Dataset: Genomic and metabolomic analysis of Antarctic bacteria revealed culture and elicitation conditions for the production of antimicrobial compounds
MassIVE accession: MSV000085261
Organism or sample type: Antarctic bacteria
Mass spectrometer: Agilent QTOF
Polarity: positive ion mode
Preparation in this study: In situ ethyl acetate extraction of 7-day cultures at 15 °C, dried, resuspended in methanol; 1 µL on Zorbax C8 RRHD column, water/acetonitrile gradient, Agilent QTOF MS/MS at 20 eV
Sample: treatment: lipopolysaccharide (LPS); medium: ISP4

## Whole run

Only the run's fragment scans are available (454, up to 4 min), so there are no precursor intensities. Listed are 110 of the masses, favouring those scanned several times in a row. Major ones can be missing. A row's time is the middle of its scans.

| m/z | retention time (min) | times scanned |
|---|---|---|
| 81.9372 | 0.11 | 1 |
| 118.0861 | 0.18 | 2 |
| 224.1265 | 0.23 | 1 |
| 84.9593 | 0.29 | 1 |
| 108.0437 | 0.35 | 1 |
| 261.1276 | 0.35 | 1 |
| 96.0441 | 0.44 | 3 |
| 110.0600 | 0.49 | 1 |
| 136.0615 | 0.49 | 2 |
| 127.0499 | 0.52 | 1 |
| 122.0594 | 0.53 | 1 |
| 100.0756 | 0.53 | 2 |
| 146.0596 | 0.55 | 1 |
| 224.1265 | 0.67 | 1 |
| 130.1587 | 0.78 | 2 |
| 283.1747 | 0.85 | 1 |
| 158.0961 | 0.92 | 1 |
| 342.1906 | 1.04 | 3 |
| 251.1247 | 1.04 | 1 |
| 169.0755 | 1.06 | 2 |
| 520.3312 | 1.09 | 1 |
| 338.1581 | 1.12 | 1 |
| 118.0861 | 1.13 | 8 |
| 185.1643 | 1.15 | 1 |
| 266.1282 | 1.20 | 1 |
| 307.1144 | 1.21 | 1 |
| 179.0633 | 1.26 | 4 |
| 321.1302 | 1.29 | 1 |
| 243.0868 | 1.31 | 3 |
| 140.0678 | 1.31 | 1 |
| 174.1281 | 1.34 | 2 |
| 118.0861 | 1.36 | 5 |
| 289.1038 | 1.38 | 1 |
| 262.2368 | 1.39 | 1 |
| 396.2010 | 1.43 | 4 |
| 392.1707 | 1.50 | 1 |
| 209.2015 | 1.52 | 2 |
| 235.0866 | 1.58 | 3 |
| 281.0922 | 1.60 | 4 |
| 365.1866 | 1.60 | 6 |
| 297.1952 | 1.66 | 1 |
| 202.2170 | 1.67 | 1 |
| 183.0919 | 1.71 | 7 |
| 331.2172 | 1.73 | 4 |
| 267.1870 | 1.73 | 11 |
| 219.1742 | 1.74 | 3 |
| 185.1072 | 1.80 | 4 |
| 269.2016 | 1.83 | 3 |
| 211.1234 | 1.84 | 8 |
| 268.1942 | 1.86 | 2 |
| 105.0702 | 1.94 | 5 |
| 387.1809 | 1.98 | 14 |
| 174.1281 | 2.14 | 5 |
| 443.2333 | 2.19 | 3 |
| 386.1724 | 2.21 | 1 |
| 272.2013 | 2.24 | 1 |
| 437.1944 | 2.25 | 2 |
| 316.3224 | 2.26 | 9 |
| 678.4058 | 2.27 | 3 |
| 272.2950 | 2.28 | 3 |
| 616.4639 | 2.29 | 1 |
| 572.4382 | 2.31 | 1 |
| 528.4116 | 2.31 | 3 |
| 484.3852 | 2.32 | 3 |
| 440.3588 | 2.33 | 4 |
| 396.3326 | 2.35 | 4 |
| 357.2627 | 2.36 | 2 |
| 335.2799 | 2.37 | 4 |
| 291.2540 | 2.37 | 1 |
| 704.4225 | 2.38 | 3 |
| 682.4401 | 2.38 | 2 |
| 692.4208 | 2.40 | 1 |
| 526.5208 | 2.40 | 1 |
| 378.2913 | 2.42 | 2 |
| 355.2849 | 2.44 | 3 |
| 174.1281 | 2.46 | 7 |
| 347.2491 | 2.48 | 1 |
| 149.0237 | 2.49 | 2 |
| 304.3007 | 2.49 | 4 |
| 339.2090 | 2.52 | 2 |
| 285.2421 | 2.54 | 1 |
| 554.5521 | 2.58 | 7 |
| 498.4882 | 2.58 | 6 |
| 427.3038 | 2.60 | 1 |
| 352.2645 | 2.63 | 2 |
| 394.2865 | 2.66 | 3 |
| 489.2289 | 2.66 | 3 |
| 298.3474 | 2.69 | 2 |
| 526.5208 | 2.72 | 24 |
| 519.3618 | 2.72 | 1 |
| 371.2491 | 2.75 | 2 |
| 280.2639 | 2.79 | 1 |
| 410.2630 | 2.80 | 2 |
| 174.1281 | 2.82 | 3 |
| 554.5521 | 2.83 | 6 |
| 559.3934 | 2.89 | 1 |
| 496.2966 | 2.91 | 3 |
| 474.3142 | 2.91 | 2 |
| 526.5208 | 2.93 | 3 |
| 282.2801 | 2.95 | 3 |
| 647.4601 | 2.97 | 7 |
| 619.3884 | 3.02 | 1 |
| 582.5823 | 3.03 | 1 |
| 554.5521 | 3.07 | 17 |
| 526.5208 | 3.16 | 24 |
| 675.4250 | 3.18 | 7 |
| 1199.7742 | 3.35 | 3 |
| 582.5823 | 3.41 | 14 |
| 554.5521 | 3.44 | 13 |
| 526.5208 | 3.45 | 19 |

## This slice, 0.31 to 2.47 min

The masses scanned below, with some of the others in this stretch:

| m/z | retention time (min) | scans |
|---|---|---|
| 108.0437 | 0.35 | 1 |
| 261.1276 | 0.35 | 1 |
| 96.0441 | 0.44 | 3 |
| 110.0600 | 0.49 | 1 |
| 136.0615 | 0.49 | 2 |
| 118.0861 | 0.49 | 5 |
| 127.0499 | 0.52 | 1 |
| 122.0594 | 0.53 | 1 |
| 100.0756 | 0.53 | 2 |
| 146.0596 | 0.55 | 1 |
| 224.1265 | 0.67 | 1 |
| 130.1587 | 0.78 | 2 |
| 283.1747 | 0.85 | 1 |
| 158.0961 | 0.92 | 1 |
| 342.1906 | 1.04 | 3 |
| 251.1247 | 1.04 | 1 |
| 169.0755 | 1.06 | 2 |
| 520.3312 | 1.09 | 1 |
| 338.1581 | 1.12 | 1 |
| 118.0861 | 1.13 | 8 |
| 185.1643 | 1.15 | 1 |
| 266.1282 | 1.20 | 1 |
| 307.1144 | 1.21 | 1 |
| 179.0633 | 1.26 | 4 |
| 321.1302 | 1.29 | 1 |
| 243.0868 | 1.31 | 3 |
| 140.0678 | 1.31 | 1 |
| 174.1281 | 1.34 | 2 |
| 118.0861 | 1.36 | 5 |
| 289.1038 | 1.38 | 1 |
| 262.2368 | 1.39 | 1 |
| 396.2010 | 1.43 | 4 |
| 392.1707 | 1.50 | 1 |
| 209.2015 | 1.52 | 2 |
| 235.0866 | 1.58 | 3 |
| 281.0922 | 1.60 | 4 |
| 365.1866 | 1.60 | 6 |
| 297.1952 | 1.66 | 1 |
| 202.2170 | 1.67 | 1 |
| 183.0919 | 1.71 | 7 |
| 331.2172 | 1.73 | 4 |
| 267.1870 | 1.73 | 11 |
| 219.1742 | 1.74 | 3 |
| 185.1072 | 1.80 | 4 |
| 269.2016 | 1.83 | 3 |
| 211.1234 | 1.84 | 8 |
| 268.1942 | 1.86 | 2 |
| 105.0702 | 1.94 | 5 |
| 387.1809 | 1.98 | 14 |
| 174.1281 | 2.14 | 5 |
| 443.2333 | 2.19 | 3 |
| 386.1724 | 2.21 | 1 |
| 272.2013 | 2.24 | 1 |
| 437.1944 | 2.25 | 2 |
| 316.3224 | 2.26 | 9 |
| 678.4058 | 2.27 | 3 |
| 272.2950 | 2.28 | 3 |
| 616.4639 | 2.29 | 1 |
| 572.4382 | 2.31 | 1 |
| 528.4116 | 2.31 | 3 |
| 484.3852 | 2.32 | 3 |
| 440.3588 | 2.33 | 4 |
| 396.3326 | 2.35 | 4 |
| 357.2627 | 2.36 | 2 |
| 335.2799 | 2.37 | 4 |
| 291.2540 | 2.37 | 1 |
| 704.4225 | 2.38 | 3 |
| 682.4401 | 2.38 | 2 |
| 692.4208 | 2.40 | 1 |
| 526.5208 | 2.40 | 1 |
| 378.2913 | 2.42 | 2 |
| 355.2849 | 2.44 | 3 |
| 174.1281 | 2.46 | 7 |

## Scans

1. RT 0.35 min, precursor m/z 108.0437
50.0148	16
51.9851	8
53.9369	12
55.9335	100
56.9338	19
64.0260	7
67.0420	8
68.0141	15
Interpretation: Ion formula C6H6NO+; adduct and structure open. This scan alone may not settle the call. Much of the strong signal is not assigned to this ion.

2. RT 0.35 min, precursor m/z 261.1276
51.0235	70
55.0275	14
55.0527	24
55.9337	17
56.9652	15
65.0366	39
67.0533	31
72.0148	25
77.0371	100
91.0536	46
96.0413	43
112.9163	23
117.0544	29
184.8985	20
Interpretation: Fragments with one fitting formula: 117.0544 C5H9O3+, 55.0527 C4H7+, 55.0275 C2H3N2+, 51.0235 C4H3+.

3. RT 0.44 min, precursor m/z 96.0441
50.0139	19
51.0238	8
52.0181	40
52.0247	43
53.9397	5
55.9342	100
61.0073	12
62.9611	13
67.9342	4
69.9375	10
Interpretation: Best ion formula, uncertain: C5H6NO+. Much of the strong signal is not assigned to this ion.

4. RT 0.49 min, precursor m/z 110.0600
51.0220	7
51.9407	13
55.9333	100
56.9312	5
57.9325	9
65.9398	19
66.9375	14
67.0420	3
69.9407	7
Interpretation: Best ion formula, uncertain: C6H8NO+. Much of the strong signal is not assigned to this ion.

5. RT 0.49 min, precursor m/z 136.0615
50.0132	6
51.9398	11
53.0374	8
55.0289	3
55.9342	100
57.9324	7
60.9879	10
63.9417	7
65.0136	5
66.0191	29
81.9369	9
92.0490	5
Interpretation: Best ion formula, uncertain: C5H6N5+. Much of the strong signal is not assigned to this ion.

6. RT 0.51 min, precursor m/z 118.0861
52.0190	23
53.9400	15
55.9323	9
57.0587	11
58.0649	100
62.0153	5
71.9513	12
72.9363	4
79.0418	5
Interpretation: Best ion formula, uncertain: C5H12NO2+. Confidence 0.82.
Peak assignments: 58.0649 = C3H8N+ loss of C2H4O2 | 52.0190 = C3H2N+

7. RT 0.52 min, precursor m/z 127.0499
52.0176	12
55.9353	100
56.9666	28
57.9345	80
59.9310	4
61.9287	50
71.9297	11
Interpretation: Ion formula C5H7N2O2+; adduct and structure open. This scan alone may not settle the call. Much of the strong signal is not assigned to this ion.

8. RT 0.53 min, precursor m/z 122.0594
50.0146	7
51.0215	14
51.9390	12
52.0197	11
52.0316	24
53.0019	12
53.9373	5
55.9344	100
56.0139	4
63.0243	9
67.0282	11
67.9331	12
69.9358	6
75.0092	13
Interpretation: Best ion formula, uncertain: C7H8NO+. This scan alone may not settle the call. Much of the strong signal is not assigned to this ion.

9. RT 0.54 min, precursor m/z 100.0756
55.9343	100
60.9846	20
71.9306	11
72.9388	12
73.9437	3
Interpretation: Best ion formula, uncertain: C5H10NO+. Much of the strong signal is not assigned to this ion.

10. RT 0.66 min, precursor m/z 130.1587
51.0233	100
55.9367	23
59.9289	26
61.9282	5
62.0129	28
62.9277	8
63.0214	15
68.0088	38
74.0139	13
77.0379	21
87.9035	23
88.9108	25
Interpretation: Best ion formula, uncertain: C8H20N+. Much of the strong signal is not assigned to this ion.

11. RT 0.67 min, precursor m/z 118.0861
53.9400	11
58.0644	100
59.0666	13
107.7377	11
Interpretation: Ion formula C5H12NO2+; adduct and structure open. Confidence 0.98.
Peak assignments: 58.0644 = C3H8N+ loss of C2H4O2

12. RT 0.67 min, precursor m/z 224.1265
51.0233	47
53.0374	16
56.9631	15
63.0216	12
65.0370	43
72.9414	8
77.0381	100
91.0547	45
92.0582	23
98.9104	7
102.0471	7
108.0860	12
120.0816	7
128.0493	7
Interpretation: Ion formula C12H18NO3+; adduct and structure open. This scan alone may not settle the call. Confidence 0.94.
Peak assignments: 128.0493 = C9H6N+ | 120.0816 = C8H10N+ | 91.0547 = C7H7+ | 77.0381 = C6H5+ | 65.0370 = C5H5+ | 63.0216 = C5H3+ | 53.0374 = C4H5+ | 51.0233 = C4H3+

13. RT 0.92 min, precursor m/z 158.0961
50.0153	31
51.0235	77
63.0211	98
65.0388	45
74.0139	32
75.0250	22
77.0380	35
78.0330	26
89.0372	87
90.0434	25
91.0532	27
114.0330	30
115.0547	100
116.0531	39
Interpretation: Tentative formulas, best first: C11H12N+ 0.91. Top candidate: [M+H]+ of C11H11N. Assuming C11H12N+: fragments: 115.0547 C9H7+, 91.0532 C7H7+, 89.0372 C7H5+, 78.0330 C5H4N+, 77.0380 C6H5+, 65.0388 C5H5+, 63.0211 C5H3+, 51.0235 C4H3+.

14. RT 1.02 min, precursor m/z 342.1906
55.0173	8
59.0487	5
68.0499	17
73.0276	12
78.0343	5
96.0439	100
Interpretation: Tentative formulas, best first: C17H28NO6+ 0.75. Assuming C17H28NO6+: assigned ions: 73.0276 C3H5O2+, 59.0487 C3H7O+, 55.0173 C3H3O+.

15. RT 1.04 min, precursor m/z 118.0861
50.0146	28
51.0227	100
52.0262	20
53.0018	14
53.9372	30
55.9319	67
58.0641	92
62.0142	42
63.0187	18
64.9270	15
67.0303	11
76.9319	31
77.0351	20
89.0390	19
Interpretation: Ion formula C5H12NO2+; adduct and structure open. This scan alone may not settle the call.

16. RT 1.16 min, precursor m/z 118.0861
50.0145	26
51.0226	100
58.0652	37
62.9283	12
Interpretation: Ion formula C5H12NO2+; adduct and structure open. Confidence 0.96.
Peak assignments: 58.0652 = C3H8N+ loss of C2H4O2 | 51.0226 = C4H3+

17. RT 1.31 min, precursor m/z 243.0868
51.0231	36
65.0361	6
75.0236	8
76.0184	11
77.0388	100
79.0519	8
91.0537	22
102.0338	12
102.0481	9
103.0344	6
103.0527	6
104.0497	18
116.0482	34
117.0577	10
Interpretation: C12H10N4O2, [M+H]+: lumichrome or an isomer (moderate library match). Cc1cc2nc3[nH]c(=O)[nH]c(=O)c3nc2cc1C.
Peak assignments: 116.0482 = C8H6N+ | 104.0497 = C7H6N+ | 103.0527 = C8H7+ | 102.0338 = C7H4N+ | 91.0537 = C7H7+ | 77.0388 = C6H5+ | 51.0231 = C4H3+

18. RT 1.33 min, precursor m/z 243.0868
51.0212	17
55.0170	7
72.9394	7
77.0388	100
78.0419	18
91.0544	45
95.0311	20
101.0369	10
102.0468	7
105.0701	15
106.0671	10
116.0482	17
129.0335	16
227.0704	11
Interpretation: C12H11N4O2+; most likely C12H10N4O2 as [M+H]+. No structure assigned. Confidence 0.91.
Peak assignments: 129.0335 = C9H5O+ | 116.0482 = C8H6N+ | 105.0701 = C8H9+ | 101.0369 = C8H5+ | 91.0544 = C7H7+ | 77.0388 = C6H5+ | 55.0170 = C3H3O+ | 51.0212 = C4H3+
Structure candidates for C12H10N4O2 [M+H]+, most likely first: lumichrome, Cc1cc2nc3[nH]c(=O)[nH]c(=O)c3nc2cc1C (48%) | 1,6-didiazo-3-phenylhexane-2,5-dione, [N-]=[N+]=CC(=O)CC(C(=O)C=[N+]=[N-])c1ccccc1 (6%) | 1,5-didiazo-3-methyl-3-phenylpentane-2,4-dione, CC(C(=O)C=[N+]=[N-])(C(=O)C=[N+]=[N-])c1ccccc1 (3%) | none of these (43%)

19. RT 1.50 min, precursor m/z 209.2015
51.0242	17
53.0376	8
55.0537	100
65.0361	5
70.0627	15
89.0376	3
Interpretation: Ion formula C13H25N2+; adduct and structure open. Confidence 0.98.
Peak assignments: 55.0537 = C4H7+ | 53.0376 = C4H5+ | 51.0242 = C4H3+
Structure candidates for C13H24N2 [M+H]+, most likely first: N,N'-dicyclohexylmethanimidamide, C(=NC1CCCCC1)NC1CCCCC1 (14%) | none of these (86%)

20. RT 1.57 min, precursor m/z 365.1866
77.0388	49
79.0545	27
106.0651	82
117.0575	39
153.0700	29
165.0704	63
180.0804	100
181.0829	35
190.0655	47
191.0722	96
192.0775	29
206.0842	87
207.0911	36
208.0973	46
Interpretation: C22H25N2O3+; most likely C22H24N2O3 as [M+H]+. No structure assigned. Confidence 0.92.
Peak assignments: 208.0973 = C11H14NO3+ | 207.0911 = C14H11N2+ | 190.0655 = C14H8N+ | 180.0804 = C13H10N+ | 165.0704 = C13H9+ | 153.0700 = C12H9+ | 106.0651 = C7H8N+ | 79.0545 = C6H7+ | 77.0388 = C6H5+

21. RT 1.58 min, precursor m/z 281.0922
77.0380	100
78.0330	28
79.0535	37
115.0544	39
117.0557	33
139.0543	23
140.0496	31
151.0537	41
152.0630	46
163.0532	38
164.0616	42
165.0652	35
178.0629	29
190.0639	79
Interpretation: C16H13N2O3+; most likely C16H12N2O3 as [M+H]+. No structure assigned. Confidence 0.96.
Peak assignments: 190.0639 = C14H8N+ loss of C2H5NO3 | 178.0629 = C13H8N+ | 165.0652 = C8H9N2O2+ | 163.0532 = C13H7+ | 151.0537 = C12H7+ | 140.0496 = C10H6N+ | 139.0543 = C11H7+ | 115.0544 = C9H7+ | 79.0535 = C6H7+ | 78.0330 = C5H4N+ | 77.0380 = C6H5+

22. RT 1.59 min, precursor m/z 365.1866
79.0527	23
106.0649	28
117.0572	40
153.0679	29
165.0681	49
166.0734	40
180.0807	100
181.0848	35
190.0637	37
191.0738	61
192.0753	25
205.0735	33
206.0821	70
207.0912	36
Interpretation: C22H25N2O3+; most likely C22H24N2O3 as [M+H]+. No structure assigned. Confidence 0.92.
Peak assignments: 207.0912 = C14H11N2+ | 206.0821 = C11H12NO3+ | 205.0735 = C14H9N2+ | 190.0637 = C14H8N+ | 180.0807 = C13H10N+ | 165.0681 = C13H9+ | 153.0679 = C12H9+ | 106.0649 = C7H8N+ | 79.0527 = C6H7+

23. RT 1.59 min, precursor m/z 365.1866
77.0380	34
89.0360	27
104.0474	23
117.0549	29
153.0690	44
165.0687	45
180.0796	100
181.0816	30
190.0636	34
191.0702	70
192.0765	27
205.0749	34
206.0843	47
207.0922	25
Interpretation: C22H25N2O3+; most likely C22H24N2O3 as [M+H]+. No structure assigned. Confidence 0.92.
Peak assignments: 207.0922 = C14H11N2+ | 205.0749 = C14H9N2+ | 191.0702 = C11H11O3+ | 190.0636 = C14H8N+ | 180.0796 = C13H10N+ | 165.0687 = C13H9+ | 153.0690 = C12H9+ | 117.0549 = C5H9O3+ | 77.0380 = C6H5+

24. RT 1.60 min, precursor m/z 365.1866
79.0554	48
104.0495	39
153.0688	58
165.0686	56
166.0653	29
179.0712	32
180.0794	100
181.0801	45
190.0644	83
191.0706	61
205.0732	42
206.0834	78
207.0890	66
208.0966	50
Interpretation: C22H25N2O3+; most likely C22H24N2O3 as [M+H]+. No structure assigned. Confidence 0.90.
Peak assignments: 208.0966 = C11H14NO3+ | 191.0706 = C11H11O3+ | 190.0644 = C14H8N+ | 180.0794 = C13H10N+ | 179.0712 = C10H11O3+ | 166.0653 = C12H8N+ | 165.0686 = C13H9+ | 153.0688 = C12H9+ | 104.0495 = C7H6N+ | 79.0554 = C6H7+

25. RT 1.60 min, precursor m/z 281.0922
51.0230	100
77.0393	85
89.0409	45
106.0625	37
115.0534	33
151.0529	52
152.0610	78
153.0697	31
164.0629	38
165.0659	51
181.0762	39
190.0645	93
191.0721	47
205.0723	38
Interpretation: C16H13N2O3+; most likely C16H12N2O3 as [M+H]+. No structure assigned. Confidence 0.93.
Peak assignments: 190.0645 = C14H8N+ loss of C2H5NO3 | 181.0762 = C12H9N2+ | 165.0659 = C8H9N2O2+ | 153.0697 = C12H9+ | 151.0529 = C12H7+ | 115.0534 = C9H7+ | 77.0393 = C6H5+ | 51.0230 = C4H3+

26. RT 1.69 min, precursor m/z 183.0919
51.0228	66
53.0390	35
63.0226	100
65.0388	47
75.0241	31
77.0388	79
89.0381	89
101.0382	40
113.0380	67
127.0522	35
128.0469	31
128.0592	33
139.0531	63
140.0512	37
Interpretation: C12H11N2+; most likely C12H10N2 as [M+H]+. No structure assigned. Confidence 0.96.
Peak assignments: 139.0531 = C11H7+ loss of CH4N2 | 127.0522 = C10H7+ loss of C2H4N2 | 113.0380 = C9H5+ loss of C3H6N2 | 101.0382 = C8H5+ loss of C4H6N2 | 89.0381 = C7H5+ loss of C5H6N2 | 77.0388 = C6H5+ | 65.0388 = C5H5+ | 63.0226 = C5H3+ | 53.0390 = C4H5+ | 51.0228 = C4H3+

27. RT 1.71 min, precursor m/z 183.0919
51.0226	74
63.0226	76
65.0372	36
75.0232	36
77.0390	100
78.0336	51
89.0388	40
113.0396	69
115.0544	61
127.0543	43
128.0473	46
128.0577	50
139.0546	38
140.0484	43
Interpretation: C12H11N2+; most likely C12H10N2 as [M+H]+. No structure assigned. Confidence 0.95.
Peak assignments: 140.0484 = C10H6N+ loss of C2H5N | 139.0546 = C11H7+ loss of CH4N2 | 127.0543 = C10H7+ loss of C2H4N2 | 115.0544 = C9H7+ loss of C3H4N2 | 113.0396 = C9H5+ loss of C3H6N2 | 89.0388 = C7H5+ loss of C5H6N2 | 78.0336 = C5H4N+ | 77.0390 = C6H5+ | 65.0372 = C5H5+ | 63.0226 = C5H3+ | 51.0226 = C4H3+
Structure candidates for C12H10N2 [M+H]+, most likely first: 5,10-dihydrophenazine, c1ccc2c(c1)Nc1ccccc1N2 (7%) | 9H-carbazol-3-amine, Nc1ccc2[nH]c3ccccc3c2c1 (5%) | none of these (88%)

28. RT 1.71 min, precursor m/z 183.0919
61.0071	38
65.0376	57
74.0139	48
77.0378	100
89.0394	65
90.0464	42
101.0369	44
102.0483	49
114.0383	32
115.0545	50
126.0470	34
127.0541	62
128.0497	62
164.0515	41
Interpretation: C12H11N2+; most likely C12H10N2 as [M+H]+. No structure assigned. Confidence 0.95.
Peak assignments: 128.0497 = C9H6N+ loss of C3H5N | 127.0541 = C10H7+ loss of C2H4N2 | 115.0545 = C9H7+ loss of C3H4N2 | 101.0369 = C8H5+ loss of C4H6N2 | 89.0394 = C7H5+ loss of C5H6N2 | 77.0378 = C6H5+ | 65.0376 = C5H5+
Structure candidates for C12H10N2 [M+H]+, most likely first: 5,10-dihydrophenazine, c1ccc2c(c1)Nc1ccccc1N2 (7%) | 9H-carbazol-3-amine, Nc1ccc2[nH]c3ccccc3c2c1 (5%) | none of these (88%)

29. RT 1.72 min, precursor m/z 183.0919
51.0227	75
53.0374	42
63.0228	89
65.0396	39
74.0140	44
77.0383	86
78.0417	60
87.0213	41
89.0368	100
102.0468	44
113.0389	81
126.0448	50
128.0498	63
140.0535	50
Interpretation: C12H11N2+; most likely C12H10N2 as [M+H]+. No structure assigned. Confidence 0.96.
Peak assignments: 128.0498 = C9H6N+ loss of C3H5N | 113.0389 = C9H5+ loss of C3H6N2 | 89.0368 = C7H5+ loss of C5H6N2 | 77.0383 = C6H5+ | 65.0396 = C5H5+ | 63.0228 = C5H3+ | 53.0374 = C4H5+ | 51.0227 = C4H3+
Structure candidates for C12H10N2 [M+H]+, most likely first: 5,10-dihydrophenazine, c1ccc2c(c1)Nc1ccccc1N2 (7%) | 9H-carbazol-3-amine, Nc1ccc2[nH]c3ccccc3c2c1 (5%) | none of these (88%)

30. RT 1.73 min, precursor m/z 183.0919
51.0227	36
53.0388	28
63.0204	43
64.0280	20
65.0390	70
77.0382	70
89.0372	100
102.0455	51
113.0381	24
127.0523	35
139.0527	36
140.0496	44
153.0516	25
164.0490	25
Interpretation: C12H11N2+; most likely C12H10N2 as [M+H]+. No structure assigned. Confidence 0.95.
Peak assignments: 140.0496 = C10H6N+ loss of C2H5N | 139.0527 = C11H7+ loss of CH4N2 | 127.0523 = C10H7+ loss of C2H4N2 | 113.0381 = C9H5+ loss of C3H6N2 | 89.0372 = C7H5+ loss of C5H6N2 | 77.0382 = C6H5+ | 65.0390 = C5H5+ | 53.0388 = C4H5+ | 51.0227 = C4H3+
Structure candidates for C12H10N2 [M+H]+, most likely first: 5,10-dihydrophenazine, c1ccc2c(c1)Nc1ccccc1N2 (7%) | 9H-carbazol-3-amine, Nc1ccc2[nH]c3ccccc3c2c1 (5%) | none of these (88%)

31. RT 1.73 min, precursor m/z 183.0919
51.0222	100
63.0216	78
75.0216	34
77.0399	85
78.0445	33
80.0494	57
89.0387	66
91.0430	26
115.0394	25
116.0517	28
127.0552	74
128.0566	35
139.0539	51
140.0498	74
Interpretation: C12H11N2+; most likely C12H10N2 as [M+H]+. No structure assigned. Confidence 0.95.
Peak assignments: 140.0498 = C10H6N+ loss of C2H5N | 139.0539 = C11H7+ loss of CH4N2 | 127.0552 = C10H7+ loss of C2H4N2 | 89.0387 = C7H5+ loss of C5H6N2 | 80.0494 = C5H6N+ | 77.0399 = C6H5+ | 63.0216 = C5H3+ | 51.0222 = C4H3+
Structure candidates for C12H10N2 [M+H]+, most likely first: 5,10-dihydrophenazine, c1ccc2c(c1)Nc1ccccc1N2 (7%) | 9H-carbazol-3-amine, Nc1ccc2[nH]c3ccccc3c2c1 (5%) | none of these (88%)

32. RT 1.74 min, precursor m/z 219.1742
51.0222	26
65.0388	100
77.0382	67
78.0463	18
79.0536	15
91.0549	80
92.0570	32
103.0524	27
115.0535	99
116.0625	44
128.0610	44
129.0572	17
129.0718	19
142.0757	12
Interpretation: Ion formula C15H23O+; adduct and structure open. Confidence 0.99.
Peak assignments: 115.0535 = C9H7+ | 103.0524 = C8H7+ | 91.0549 = C7H7+ | 79.0536 = C6H7+ | 77.0382 = C6H5+ | 65.0388 = C5H5+ | 51.0222 = C4H3+

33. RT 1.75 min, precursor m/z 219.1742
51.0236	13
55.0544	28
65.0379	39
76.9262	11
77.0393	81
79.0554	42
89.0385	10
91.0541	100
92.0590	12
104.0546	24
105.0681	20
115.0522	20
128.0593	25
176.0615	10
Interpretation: Ion formula C15H23O+; adduct and structure open. Confidence 0.99.
Peak assignments: 115.0522 = C9H7+ | 105.0681 = C8H9+ | 91.0541 = C7H7+ | 89.0385 = C7H5+ | 79.0554 = C6H7+ | 77.0393 = C6H5+ | 65.0379 = C5H5+ | 55.0544 = C4H7+ | 51.0236 = C4H3+

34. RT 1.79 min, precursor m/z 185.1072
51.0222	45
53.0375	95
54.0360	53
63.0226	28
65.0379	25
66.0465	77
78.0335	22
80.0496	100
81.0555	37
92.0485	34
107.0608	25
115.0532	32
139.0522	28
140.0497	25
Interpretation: C12H13N2+; most likely C12H12N2 as [M+H]+. No structure assigned. Confidence 0.96.
Peak assignments: 140.0497 = C10H6N+ loss of C2H7N | 139.0522 = C11H7+ loss of CH6N2 | 115.0532 = C9H7+ loss of C3H6N2 | 107.0608 = C6H7N2+ loss of C6H6 | 92.0485 = C6H6N+ loss of C6H7N | 80.0496 = C5H6N+ | 78.0335 = C5H4N+ | 65.0379 = C5H5+ | 63.0226 = C5H3+ | 53.0375 = C4H5+ | 51.0222 = C4H3+

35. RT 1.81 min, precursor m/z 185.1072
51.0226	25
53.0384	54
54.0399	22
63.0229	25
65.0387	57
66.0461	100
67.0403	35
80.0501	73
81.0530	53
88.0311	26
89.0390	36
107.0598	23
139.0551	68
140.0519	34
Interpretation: C12H13N2+; most likely C12H12N2 as [M+H]+. No structure assigned. Confidence 0.97.
Peak assignments: 139.0551 = C11H7+ loss of CH6N2 | 107.0598 = C6H7N2+ loss of C6H6 | 89.0390 = C7H5+ loss of C5H8N2 | 80.0501 = C5H6N+ | 65.0387 = C5H5+ | 63.0229 = C5H3+ | 53.0384 = C4H5+ | 51.0226 = C4H3+

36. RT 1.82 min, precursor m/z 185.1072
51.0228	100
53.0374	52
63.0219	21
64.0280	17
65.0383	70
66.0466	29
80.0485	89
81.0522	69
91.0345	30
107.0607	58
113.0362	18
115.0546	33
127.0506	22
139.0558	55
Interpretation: C12H13N2+; most likely C12H12N2 as [M+H]+. No structure assigned. Confidence 0.96.
Peak assignments: 115.0546 = C9H7+ loss of C3H6N2 | 107.0607 = C6H7N2+ loss of C6H6 | 80.0485 = C5H6N+ | 65.0383 = C5H5+ | 63.0219 = C5H3+ | 53.0374 = C4H5+ | 51.0228 = C4H3+

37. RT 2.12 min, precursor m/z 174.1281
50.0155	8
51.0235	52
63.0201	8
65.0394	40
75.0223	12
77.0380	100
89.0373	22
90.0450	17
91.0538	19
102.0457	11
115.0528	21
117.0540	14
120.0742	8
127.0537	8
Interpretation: Ion formula C12H16N+; adduct and structure open. Confidence 1.00.
Peak assignments: 115.0528 = C9H7+ loss of C3H9N | 91.0538 = C7H7+ loss of C5H9N | 89.0373 = C7H5+ loss of C5H11N | 77.0380 = C6H5+ loss of C6H11N | 65.0394 = C5H5+ | 51.0235 = C4H3+

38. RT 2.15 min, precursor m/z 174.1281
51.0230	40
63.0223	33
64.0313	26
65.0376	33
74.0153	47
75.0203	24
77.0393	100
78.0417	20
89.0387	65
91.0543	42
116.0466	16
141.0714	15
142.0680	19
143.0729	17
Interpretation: Ion formula C12H16N+; adduct and structure open. Confidence 1.00.
Peak assignments: 91.0543 = C7H7+ loss of C5H9N | 89.0387 = C7H5+ loss of C5H11N | 77.0393 = C6H5+ loss of C6H11N | 65.0376 = C5H5+ | 63.0223 = C5H3+ | 51.0230 = C4H3+

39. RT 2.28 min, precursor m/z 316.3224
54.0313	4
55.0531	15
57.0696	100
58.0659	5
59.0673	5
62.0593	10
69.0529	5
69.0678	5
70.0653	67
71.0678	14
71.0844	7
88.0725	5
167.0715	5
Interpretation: Ion formula C19H42NO2+; adduct and structure open. Confidence 1.00.
Peak assignments: 71.0844 = C5H11+ | 70.0653 = C4H8N+ | 62.0593 = C2H8NO+ | 58.0659 = C3H8N+ | 57.0696 = C4H9+ | 55.0531 = C4H7+

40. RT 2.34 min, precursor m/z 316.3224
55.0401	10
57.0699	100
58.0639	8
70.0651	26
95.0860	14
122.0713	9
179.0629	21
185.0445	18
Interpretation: Ion formula C19H42NO2+; adduct and structure open. Confidence 0.96.
Peak assignments: 95.0860 = C7H11+ | 70.0651 = C4H8N+ | 58.0639 = C3H8N+ | 57.0699 = C4H9+
Structure candidates for C19H41NO2 [M+H]+, most likely first: 2-[2-hydroxyethyl(pentadecyl)amino]ethanol, CCCCCCCCCCCCCCCN(CCO)CCO (26%) | none of these (74%)

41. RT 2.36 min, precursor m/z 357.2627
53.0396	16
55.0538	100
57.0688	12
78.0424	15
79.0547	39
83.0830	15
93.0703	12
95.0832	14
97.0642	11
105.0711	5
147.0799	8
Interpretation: C20H37O5+; most likely C20H36O5 as [M+H]+. No structure assigned. Confidence 0.85.
Peak assignments: 147.0799 = C10H11O+ | 105.0711 = C8H9+ | 97.0642 = C6H9O+ | 93.0703 = C7H9+ | 79.0547 = C6H7+ | 57.0688 = C4H9+ | 55.0538 = C4H7+ | 53.0396 = C4H5+

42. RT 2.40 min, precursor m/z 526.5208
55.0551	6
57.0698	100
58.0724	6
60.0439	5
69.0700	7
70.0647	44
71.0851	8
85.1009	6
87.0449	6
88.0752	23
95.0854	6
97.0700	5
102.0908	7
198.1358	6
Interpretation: Ion formula C33H68NO3+; adduct and structure open. Confidence 0.96.
Peak assignments: 95.0854 = C7H11+ | 87.0449 = C4H7O2+ | 85.1009 = C6H13+ | 71.0851 = C5H11+ | 69.0700 = C5H9+ | 57.0698 = C4H9+ | 55.0551 = C4H7+

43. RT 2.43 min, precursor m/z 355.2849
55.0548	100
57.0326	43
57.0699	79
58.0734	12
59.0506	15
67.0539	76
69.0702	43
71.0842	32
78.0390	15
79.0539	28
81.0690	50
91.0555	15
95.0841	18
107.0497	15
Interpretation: Ion formula C21H39O4+; adduct and structure open. Confidence 1.00.
Peak assignments: 107.0497 = C7H7O+ | 95.0841 = C7H11+ | 91.0555 = C7H7+ | 81.0690 = C6H9+ | 79.0539 = C6H7+ | 71.0842 = C5H11+ | 69.0702 = C5H9+ | 67.0539 = C5H7+ | 59.0506 = C3H7O+ | 57.0699 = C4H9+ | 57.0326 = C3H5O+ | 55.0548 = C4H7+

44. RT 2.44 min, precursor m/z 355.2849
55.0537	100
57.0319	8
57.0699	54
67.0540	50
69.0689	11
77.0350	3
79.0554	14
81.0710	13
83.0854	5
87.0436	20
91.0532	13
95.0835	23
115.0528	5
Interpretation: Ion formula C21H39O4+; adduct and structure open. Confidence 1.00.
Peak assignments: 115.0528 = C9H7+ | 91.0532 = C7H7+ | 87.0436 = C4H7O2+ | 83.0854 = C6H11+ | 81.0710 = C6H9+ | 79.0554 = C6H7+ | 69.0689 = C5H9+ | 67.0540 = C5H7+ | 57.0699 = C4H9+ | 57.0319 = C3H5O+ | 55.0537 = C4H7+

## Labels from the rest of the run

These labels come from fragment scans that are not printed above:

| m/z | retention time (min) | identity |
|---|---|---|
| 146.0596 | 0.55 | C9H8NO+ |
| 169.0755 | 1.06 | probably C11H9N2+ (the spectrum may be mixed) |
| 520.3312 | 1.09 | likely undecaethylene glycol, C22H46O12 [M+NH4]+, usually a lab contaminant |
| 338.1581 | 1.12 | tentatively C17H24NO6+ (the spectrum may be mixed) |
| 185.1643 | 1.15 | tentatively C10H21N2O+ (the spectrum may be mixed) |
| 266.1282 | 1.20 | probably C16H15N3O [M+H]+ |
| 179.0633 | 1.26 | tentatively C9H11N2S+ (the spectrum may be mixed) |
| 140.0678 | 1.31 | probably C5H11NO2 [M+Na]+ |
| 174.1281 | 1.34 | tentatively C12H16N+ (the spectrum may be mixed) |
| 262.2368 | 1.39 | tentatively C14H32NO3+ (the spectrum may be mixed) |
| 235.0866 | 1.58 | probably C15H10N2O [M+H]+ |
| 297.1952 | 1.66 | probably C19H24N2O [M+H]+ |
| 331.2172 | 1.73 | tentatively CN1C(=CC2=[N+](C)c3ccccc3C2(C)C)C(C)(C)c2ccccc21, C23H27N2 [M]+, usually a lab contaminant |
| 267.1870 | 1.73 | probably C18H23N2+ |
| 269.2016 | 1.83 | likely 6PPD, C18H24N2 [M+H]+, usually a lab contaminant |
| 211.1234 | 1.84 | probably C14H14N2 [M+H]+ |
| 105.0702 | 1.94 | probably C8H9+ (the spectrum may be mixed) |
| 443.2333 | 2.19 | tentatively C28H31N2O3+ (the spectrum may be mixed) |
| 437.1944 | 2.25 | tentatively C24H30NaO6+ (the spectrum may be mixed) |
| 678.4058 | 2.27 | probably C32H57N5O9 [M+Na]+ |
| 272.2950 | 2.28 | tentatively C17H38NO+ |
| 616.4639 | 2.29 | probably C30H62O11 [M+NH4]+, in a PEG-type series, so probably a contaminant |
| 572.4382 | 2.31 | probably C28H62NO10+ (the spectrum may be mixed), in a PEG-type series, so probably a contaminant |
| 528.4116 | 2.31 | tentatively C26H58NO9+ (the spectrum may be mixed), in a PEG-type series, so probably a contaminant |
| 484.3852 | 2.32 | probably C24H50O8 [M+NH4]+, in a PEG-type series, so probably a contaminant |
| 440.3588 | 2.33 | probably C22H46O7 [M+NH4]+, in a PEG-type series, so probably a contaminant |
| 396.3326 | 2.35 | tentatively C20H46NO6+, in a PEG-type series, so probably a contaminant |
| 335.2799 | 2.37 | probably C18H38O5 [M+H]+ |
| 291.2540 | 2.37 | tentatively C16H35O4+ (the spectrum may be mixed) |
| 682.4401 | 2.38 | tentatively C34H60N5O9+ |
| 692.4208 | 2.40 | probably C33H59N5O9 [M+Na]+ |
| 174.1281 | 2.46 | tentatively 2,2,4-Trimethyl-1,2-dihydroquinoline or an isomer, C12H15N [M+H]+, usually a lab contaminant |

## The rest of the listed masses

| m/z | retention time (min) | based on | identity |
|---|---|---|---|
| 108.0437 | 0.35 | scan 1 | probably C6H6NO+ (the spectrum may be mixed) |
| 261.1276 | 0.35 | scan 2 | no label |
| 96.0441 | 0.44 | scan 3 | tentatively C5H6NO+ (the spectrum may be mixed) |
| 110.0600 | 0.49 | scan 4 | tentatively C6H8NO+ (the spectrum may be mixed) |
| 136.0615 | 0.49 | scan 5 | tentatively C5H6N5+ (the spectrum may be mixed) |
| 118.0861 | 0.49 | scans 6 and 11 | tentatively C5H12NO2+ |
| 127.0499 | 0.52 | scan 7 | probably C5H7N2O2+ (the spectrum may be mixed) |
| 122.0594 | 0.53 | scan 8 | tentatively C7H8NO+ (the spectrum may be mixed) |
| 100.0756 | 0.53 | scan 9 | tentatively C5H10NO+ (the spectrum may be mixed) |
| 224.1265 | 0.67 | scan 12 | probably C12H18NO3+ |
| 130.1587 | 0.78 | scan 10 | tentatively C8H20N+ (the spectrum may be mixed) |
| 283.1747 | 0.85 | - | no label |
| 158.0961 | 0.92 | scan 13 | no label |
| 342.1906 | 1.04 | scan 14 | no label |
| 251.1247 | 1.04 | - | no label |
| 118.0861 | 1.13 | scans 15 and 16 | probably C5H12NO2+ |
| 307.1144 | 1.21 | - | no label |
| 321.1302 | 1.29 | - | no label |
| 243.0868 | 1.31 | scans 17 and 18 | tentatively lumichrome or an isomer, C12H10N4O2 [M+H]+ |
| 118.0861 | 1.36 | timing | probably [M+H]+ of the molecule that gives 140.0678 (C5H11NO2) |
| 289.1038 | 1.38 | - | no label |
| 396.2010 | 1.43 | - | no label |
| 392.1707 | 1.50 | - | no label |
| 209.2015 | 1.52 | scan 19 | C13H25N2+ |
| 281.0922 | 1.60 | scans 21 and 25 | probably C16H12N2O3 [M+H]+ |
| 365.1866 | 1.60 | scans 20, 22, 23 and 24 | probably C22H24N2O3 [M+H]+ |
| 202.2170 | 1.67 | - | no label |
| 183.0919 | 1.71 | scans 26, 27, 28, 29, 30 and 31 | probably C12H10N2 [M+H]+ |
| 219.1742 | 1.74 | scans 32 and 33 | C15H23O+ |
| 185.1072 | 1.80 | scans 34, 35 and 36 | probably C12H12N2 [M+H]+ |
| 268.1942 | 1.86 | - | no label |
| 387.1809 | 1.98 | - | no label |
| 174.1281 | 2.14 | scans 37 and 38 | C12H16N+ |
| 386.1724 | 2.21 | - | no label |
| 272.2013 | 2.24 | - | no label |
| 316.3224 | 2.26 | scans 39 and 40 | C19H42NO2+ |
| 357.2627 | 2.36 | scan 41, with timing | probably C20H36O5 [M+H]+, though it may just be [M+Na]+ of the molecule that gives 335.2799 (C18H38O5) |
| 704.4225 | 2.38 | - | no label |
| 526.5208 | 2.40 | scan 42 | C33H68NO3+ |
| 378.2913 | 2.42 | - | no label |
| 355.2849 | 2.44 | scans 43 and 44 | C21H39O4+ |

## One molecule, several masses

- At 1.31 min, 2 masses probably come from one molecule, C5H11NO2: 140.0678 [M+Na]+ and 118.0861 [M+H]+.